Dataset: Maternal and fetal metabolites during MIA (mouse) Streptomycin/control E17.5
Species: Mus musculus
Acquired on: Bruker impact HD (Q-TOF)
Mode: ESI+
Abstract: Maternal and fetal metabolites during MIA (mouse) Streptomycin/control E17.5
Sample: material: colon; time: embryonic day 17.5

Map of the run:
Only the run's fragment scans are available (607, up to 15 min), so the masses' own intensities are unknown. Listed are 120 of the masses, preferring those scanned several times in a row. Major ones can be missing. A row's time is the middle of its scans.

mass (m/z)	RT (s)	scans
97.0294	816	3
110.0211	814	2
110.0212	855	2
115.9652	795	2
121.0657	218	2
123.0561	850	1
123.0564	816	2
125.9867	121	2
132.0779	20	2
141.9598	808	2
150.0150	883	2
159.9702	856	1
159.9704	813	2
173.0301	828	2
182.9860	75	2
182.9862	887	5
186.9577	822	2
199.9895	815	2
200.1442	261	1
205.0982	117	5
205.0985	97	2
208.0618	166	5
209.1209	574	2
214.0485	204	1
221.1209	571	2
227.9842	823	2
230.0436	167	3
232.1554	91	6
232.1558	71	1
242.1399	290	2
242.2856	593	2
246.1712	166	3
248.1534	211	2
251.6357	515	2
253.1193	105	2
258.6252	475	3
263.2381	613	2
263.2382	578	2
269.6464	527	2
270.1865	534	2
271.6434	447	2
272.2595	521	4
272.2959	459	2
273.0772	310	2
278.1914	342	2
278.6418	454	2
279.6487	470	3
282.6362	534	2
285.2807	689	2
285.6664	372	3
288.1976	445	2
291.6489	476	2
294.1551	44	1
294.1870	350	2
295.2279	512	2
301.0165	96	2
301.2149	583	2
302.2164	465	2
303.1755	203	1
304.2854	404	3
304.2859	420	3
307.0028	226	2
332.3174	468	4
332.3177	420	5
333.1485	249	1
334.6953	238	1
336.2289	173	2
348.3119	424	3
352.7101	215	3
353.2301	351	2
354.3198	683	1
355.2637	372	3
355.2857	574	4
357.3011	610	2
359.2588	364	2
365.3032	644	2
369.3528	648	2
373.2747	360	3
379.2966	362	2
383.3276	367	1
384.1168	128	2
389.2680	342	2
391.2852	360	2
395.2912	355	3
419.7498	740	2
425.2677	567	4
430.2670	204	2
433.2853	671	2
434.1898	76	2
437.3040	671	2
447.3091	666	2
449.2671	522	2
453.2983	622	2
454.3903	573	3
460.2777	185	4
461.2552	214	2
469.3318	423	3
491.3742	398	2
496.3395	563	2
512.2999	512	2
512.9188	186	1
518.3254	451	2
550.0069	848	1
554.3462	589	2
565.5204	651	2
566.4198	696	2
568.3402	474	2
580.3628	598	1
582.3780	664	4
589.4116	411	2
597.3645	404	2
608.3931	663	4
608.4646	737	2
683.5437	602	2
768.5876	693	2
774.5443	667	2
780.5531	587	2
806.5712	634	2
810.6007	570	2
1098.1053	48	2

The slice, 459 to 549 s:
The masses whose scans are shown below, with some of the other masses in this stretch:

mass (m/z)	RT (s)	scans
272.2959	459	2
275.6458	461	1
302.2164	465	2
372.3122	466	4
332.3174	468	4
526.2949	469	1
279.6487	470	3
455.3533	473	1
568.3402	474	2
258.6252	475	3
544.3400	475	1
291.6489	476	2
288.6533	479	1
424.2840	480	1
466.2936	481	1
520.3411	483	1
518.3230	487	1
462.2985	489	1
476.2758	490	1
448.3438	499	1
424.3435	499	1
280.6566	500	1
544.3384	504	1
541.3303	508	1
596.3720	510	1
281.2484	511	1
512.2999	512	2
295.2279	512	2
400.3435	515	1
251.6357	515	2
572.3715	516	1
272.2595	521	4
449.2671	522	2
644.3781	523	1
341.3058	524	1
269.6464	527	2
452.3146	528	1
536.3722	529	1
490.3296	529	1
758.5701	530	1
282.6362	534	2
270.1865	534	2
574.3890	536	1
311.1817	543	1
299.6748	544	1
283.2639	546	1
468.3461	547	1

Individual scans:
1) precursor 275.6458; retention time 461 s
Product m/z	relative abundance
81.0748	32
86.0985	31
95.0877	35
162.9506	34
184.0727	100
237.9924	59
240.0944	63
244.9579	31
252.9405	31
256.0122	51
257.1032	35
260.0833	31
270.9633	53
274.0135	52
No formula scored well. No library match.

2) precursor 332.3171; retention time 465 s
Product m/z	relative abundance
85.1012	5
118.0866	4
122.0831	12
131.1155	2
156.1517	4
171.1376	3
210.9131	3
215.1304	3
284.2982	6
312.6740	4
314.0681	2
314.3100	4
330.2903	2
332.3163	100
Neutral losses: H2O to 314.3100. Peaks explained: 284.2982 C18H38NO+, 122.0831 C4H12NO3+, 85.1012 C6H13+. Tentative composition C19H42NO3+.

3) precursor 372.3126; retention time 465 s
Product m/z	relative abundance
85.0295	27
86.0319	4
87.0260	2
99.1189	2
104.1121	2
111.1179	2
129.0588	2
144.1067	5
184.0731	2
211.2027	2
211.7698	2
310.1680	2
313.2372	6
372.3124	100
Assigned product ions: 313.2372 C18H33O4+, 111.1179 C8H15+, 85.0295 C4H5O2+. The ion is C21H42NO4+.

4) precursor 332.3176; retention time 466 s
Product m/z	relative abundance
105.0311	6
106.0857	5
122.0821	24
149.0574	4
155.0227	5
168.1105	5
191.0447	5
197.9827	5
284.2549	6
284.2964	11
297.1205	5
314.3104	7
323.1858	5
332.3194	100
Neutral losses: H2O to 314.3104. Tentative composition C19H42NO3+. This scan alone may not settle the call.

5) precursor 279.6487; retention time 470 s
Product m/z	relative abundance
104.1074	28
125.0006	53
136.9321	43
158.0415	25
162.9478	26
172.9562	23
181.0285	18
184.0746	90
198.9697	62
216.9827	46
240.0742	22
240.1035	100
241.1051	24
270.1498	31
No formula scored well. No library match.

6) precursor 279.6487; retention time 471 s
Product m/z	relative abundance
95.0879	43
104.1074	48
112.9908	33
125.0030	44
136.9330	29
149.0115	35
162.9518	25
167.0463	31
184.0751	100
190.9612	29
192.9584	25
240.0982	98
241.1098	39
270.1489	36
No formula scored well. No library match.

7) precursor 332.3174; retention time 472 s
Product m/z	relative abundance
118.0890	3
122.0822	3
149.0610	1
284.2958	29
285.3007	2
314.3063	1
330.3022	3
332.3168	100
Ion C19H42NO3+, likely [M+H]+ of C19H41NO3; structure open.
Ranked candidates for C19H41NO3 [M+H]+: CCCCCCCCCCCCCCC[N+]([O-])(CCO)CCO (in silico), p=0.20; none of these, p=0.80

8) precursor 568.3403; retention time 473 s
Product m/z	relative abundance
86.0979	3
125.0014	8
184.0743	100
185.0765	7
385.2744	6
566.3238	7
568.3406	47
The ion is C30H51NO7P+.

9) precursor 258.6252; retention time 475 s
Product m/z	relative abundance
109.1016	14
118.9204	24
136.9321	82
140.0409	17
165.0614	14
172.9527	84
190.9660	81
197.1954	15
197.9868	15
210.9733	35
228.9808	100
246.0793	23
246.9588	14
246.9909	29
Reads as inorganic or metal-containing ion.

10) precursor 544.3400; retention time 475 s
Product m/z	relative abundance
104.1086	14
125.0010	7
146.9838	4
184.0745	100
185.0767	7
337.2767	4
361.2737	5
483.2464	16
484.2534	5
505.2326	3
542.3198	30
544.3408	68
Fragment formulas: 184.0745 C5H15NO4P+, 125.0010 C2H6O4P+, 104.1086 C5H14NO+. [M+H]+ of LPC 20:4, C28H50NO7P.

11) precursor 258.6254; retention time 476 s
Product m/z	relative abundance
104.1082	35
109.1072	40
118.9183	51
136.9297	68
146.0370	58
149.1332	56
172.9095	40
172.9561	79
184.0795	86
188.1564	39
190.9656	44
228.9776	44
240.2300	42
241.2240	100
Reads as inorganic or metal-containing ion. This scan alone may not settle the call.

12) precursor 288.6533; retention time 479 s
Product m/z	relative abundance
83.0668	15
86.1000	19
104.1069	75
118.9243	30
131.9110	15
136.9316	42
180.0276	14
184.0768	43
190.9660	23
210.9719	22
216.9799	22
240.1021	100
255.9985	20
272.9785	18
No formula scored well. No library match.

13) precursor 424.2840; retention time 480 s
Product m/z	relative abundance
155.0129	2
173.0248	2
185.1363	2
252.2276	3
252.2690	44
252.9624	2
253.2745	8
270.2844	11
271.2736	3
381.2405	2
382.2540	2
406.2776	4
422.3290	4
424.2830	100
Formula candidates: C20H43NO6P+ 0.16. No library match.

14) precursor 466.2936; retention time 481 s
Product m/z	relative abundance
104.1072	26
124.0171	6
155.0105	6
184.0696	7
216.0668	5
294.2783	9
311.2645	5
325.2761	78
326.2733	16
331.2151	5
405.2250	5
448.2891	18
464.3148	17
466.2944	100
The ion is C22H45NO7P+. Class: Glycerophospholipids.

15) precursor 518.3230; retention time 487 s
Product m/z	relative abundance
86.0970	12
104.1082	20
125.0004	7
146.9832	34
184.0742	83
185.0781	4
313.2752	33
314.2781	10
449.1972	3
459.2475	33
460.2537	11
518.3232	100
Fragment formulas: 313.2752 C19H37O3+, 146.9832 C2H5NaO4P+, 104.1082 C5H14NO+. The ion is C24H50NNaO7P+. Class: Glycerophospholipids.

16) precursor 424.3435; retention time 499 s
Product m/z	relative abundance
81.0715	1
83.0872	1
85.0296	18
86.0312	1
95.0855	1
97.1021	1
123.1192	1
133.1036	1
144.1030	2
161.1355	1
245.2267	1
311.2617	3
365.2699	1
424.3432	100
Assigned product ions: 311.2617 C19H35O3+, 144.1030 C7H14NO2+, 85.0296 C4H5O2+, 81.0715 C6H9+. acylcarnitine; CAR 18:2; C25H45NO4; [M+H]+.

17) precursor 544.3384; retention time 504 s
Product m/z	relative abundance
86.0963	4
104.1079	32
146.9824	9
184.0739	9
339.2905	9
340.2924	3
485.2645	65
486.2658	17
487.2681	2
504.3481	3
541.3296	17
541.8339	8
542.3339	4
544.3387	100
Tentative: LPC 18:1 (C26H52NO7P, [M+Na]+).

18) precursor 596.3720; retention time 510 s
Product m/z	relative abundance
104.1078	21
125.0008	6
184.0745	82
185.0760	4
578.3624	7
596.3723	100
lysophosphatidylcholine; LPC 24:6; C32H54NO7P; [M+H]+.

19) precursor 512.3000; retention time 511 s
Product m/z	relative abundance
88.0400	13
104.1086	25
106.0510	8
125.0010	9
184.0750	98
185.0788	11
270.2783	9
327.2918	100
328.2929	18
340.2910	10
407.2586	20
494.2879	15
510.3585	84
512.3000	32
Fragments: 494.2879 C23H45NO8P+, 407.2586 C20H40O6P+, 327.2918 C20H39O3+, 184.0750 C5H15NO4P+, 104.1086 C5H14NO+, 88.0400 C3H6NO2+. Tentatively the lipid LPS 17:0 (C23H46NO9P, [M+H]+).

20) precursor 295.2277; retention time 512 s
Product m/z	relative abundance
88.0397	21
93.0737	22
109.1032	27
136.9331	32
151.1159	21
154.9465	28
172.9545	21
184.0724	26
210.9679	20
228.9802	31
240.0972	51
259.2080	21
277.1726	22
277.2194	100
Neutral losses: H2O to 277.2194, 2 H2O to 259.2080. The ion is C18H31O3+. Some main peaks are unassigned, so the spectrum may be mixed.

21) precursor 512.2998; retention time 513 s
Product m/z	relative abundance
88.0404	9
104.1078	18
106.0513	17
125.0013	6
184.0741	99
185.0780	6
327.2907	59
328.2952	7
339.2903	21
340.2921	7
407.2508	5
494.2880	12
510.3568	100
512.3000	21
Fragment formulas: 327.2907 C20H39O3+, 184.0741 C5H15NO4P+. The ion is C23H47NO9P+. Class: Glycerophospholipids.

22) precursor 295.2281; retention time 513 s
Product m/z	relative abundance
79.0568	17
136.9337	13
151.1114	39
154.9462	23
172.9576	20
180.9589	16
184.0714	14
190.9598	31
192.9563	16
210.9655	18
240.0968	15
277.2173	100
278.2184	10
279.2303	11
Tentative composition C18H31O3+.

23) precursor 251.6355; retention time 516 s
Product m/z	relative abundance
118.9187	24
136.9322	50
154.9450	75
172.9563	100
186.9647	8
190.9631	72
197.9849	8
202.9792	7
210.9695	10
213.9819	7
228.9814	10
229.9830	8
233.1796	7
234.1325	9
Reads as inorganic or metal-containing ion.

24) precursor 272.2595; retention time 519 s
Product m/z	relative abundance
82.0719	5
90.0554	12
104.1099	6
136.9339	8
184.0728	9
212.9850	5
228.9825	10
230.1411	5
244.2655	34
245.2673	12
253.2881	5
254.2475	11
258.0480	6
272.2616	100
Neutral losses: CO to 244.2655. Peaks explained: 254.2475 C16H32NO+, 244.2655 C15H34NO+, 90.0554 C3H8NO2+. The ion is C16H34NO2+.

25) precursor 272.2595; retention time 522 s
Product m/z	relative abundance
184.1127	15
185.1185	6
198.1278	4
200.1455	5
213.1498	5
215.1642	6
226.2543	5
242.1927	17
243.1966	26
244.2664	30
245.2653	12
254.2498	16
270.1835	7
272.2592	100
Neutral losses: H2O to 254.2498, CO to 244.2664, CH2O2 to 226.2543. Tentative composition C16H34NO2+.

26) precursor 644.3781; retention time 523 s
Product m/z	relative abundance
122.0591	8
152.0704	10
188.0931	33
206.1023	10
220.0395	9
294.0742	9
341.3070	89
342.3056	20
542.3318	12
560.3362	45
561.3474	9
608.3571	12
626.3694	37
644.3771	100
Peaks explained: 626.3694 C29H57NO11P+, 608.3571 C29H55NO10P+, 560.3362 C28H51NO8P+, 341.3070 C21H41O3+, 206.1023 C8H16NO5+, 188.0931 C8H14NO4+. Ion C29H59NO12P+, likely [M+H]+ of C29H58NO12P; structure open.
Ranked candidates for C29H58NO12P [M+H]+: CCCCCCCCCCCCCCCCCC(=O)OCC(O)COP(=O)(O)OCCNCC1(O)OCC(O)C(O)C1O, p=0.29; CCCCCCCCCCCCCCCCCC(=O)OC(CO)COP(=O)(O)OCCNCC1(O)OCC(O)C(O)C1O, p=0.17; none of these, p=0.54

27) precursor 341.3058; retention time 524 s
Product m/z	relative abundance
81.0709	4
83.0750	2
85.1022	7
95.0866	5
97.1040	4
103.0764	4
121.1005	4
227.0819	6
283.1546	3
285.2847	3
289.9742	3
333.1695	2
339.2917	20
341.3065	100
Tentative composition C21H41O3+.

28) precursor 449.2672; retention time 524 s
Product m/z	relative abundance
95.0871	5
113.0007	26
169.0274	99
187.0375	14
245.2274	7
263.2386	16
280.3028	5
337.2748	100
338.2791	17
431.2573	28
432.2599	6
Neutral losses: H2O to 431.2573. [M+H]+ of C22H41O7P; a weak lead is CCCCCC=CCC=CCCCCCCCC(=O)OCC(O)COP(=O)(O)OC or something close to it. Class: Glycerophospholipids.
Ranked candidates for C22H41O7P [M+H]+: CCCCCC=CCC=CCCCCCCCC(=O)OCC(O)COP(=O)(O)OC, p=0.35; CCCCCC=CCC=CCCCCCCCC(=O)OC(CO)COP(=O)(O)OC (in silico), p=0.04; none of these, p=0.61

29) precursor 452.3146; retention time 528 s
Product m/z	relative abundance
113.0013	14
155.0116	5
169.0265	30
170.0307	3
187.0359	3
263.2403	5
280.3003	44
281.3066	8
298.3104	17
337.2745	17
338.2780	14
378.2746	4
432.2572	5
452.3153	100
Ion C22H47NO6P+, likely [M+H]+ of C22H46NO6P; structure open. Class: Glycerophospholipids.

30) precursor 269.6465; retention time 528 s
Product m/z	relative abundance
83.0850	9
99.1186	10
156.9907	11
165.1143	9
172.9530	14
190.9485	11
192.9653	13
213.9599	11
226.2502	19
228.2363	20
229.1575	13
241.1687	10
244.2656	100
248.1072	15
No formula scored well. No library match.

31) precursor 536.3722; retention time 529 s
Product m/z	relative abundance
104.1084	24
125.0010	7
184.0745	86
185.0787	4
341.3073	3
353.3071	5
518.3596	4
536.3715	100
[M+H]+ of LPC 19:1, C27H54NO7P (rule-based lipid annotation).

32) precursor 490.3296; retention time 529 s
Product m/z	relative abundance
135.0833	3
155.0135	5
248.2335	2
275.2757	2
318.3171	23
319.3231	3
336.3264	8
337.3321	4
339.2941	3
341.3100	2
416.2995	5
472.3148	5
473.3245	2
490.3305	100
Fragment formulas: 336.3264 C22H42NO+, 318.3171 C22H40N+. Tentatively the lipid LPE O-20:3 (C25H48NO6P, [M+H]+).

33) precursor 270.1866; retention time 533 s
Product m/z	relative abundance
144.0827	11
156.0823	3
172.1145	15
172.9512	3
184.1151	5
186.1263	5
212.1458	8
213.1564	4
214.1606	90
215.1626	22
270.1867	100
Peaks explained: 214.1606 C15H20N+, 212.1458 C15H18N+, 172.1145 C12H14N+, 144.0827 C10H10N+. Ion C18H24NO+, likely [M+H]+ of C18H23NO; structure open.

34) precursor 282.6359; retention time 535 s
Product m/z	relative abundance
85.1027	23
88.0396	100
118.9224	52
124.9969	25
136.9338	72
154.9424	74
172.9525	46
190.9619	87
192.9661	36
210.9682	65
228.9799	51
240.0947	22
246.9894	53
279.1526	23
Reads as inorganic or metal-containing ion. This scan alone may not settle the call.

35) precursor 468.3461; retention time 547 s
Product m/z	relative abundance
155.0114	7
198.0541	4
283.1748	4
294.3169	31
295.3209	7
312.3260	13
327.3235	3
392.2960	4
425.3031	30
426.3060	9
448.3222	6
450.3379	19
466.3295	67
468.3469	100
Neutral losses: H2O to 450.3379. The ion is C23H51NO6P+.

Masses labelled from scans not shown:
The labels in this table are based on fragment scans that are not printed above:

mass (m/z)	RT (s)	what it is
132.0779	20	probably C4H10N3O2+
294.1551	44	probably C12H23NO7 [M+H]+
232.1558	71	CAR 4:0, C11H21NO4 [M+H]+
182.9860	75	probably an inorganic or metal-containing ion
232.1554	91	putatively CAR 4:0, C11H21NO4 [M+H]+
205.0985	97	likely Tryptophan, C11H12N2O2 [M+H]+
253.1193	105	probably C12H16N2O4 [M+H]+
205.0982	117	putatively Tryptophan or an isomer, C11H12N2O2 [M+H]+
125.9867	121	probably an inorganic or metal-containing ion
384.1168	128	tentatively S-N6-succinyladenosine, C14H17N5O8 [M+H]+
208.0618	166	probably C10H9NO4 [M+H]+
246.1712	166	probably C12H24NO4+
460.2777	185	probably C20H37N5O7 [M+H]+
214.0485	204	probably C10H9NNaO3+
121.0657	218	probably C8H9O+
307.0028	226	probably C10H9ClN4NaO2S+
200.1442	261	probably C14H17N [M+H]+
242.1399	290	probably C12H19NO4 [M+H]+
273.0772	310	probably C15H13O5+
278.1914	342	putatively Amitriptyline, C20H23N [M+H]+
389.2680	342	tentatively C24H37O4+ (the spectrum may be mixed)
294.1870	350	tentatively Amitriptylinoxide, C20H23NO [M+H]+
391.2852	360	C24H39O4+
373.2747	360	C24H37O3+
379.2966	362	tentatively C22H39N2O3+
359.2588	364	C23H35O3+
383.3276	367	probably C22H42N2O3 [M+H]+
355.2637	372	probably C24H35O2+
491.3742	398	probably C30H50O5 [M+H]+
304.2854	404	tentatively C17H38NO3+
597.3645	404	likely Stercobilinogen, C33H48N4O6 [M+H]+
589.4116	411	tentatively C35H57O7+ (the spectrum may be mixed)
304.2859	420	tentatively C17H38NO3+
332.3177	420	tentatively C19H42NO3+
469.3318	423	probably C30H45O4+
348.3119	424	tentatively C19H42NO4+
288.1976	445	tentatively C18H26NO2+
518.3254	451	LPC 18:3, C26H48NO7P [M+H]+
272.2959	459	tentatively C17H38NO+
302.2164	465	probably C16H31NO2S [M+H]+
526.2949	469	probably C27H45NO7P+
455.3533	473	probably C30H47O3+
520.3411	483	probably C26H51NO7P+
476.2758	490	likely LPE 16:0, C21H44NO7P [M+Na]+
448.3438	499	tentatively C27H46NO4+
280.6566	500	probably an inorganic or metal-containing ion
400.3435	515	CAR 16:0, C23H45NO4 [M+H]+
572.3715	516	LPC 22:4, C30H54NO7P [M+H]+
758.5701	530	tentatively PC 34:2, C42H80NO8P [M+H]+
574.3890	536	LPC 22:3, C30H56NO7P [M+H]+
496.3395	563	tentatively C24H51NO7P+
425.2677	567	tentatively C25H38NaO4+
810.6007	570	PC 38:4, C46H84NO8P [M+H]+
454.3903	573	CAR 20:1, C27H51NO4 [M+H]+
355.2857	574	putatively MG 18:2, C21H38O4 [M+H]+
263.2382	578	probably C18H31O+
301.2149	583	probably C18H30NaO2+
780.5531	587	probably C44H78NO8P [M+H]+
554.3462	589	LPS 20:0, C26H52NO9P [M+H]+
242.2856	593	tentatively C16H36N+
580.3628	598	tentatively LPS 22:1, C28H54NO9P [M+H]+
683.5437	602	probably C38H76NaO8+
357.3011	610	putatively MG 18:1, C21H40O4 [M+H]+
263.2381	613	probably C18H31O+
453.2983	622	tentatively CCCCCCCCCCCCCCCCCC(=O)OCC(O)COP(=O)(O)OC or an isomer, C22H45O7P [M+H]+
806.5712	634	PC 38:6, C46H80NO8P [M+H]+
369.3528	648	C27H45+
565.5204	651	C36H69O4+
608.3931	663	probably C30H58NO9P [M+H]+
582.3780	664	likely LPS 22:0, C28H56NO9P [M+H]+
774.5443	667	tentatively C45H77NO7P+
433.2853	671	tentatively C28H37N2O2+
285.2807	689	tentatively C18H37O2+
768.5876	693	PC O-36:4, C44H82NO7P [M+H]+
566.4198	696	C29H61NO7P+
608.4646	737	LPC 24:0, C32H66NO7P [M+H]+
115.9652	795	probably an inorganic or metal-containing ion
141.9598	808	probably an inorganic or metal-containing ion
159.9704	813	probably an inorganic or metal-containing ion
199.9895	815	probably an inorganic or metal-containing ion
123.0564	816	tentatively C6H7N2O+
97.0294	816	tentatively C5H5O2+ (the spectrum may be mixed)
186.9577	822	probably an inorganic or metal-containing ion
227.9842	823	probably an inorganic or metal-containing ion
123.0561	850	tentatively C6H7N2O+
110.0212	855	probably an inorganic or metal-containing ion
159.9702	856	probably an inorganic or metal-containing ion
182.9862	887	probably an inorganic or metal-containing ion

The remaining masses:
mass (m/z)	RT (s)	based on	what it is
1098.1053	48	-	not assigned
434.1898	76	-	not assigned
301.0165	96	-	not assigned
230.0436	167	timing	probably [M+Na]+ of the molecule that gives 208.0618 (C10H9NO4)
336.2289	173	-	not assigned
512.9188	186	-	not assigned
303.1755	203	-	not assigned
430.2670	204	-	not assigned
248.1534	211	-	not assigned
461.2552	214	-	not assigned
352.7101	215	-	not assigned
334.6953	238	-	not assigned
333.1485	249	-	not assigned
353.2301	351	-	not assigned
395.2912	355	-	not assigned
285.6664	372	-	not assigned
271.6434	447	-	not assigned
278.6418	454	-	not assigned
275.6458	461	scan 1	not assigned
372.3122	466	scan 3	C21H42NO4+
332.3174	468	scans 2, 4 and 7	probably C19H41NO3 [M+H]+
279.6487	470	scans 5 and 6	not assigned
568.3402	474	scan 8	C30H51NO7P+
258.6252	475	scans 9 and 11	probably an inorganic or metal-containing ion
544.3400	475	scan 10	LPC 20:4, C28H50NO7P [M+H]+
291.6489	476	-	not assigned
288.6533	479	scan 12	not assigned
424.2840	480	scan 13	not assigned
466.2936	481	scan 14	C22H45NO7P+
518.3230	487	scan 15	C24H50NNaO7P+
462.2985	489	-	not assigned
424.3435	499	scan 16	CAR 18:2, C25H45NO4 [M+H]+
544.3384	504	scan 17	tentatively LPC 18:1 or an isomer, C26H52NO7P [M+Na]+
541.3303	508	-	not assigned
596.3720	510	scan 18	LPC 24:6, C32H54NO7P [M+H]+
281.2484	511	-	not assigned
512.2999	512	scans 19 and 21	tentatively LPS 17:0, C23H46NO9P [M+H]+
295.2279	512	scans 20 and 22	probably C18H31O3+ (the spectrum may be mixed)
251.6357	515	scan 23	probably an inorganic or metal-containing ion
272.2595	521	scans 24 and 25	probably C16H34NO2+
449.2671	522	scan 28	tentatively CCCCCC=CCC=CCCCCCCCC(=O)OCC(O)COP(=O)(O)OC or an isomer, C22H41O7P [M+H]+
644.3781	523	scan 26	probably C29H58NO12P [M+H]+
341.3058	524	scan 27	tentatively C21H41O3+
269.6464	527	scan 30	not assigned
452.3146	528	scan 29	probably C22H46NO6P [M+H]+
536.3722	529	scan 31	LPC 19:1, C27H54NO7P [M+H]+
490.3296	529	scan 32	tentatively LPE O-20:3, C25H48NO6P [M+H]+
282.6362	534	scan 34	probably an inorganic or metal-containing ion
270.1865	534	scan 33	probably C18H23NO [M+H]+
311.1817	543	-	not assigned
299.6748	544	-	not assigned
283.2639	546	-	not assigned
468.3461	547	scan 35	C23H51NO6P+
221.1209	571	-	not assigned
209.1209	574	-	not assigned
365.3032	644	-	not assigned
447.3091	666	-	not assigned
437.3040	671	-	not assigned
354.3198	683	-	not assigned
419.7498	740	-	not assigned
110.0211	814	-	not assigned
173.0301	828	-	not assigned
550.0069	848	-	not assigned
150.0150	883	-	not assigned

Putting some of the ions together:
- At 166 s, 2 masses probably come from one molecule, C10H9NO4: 208.0618 [M+H]+ and 230.0436 [M+Na]+.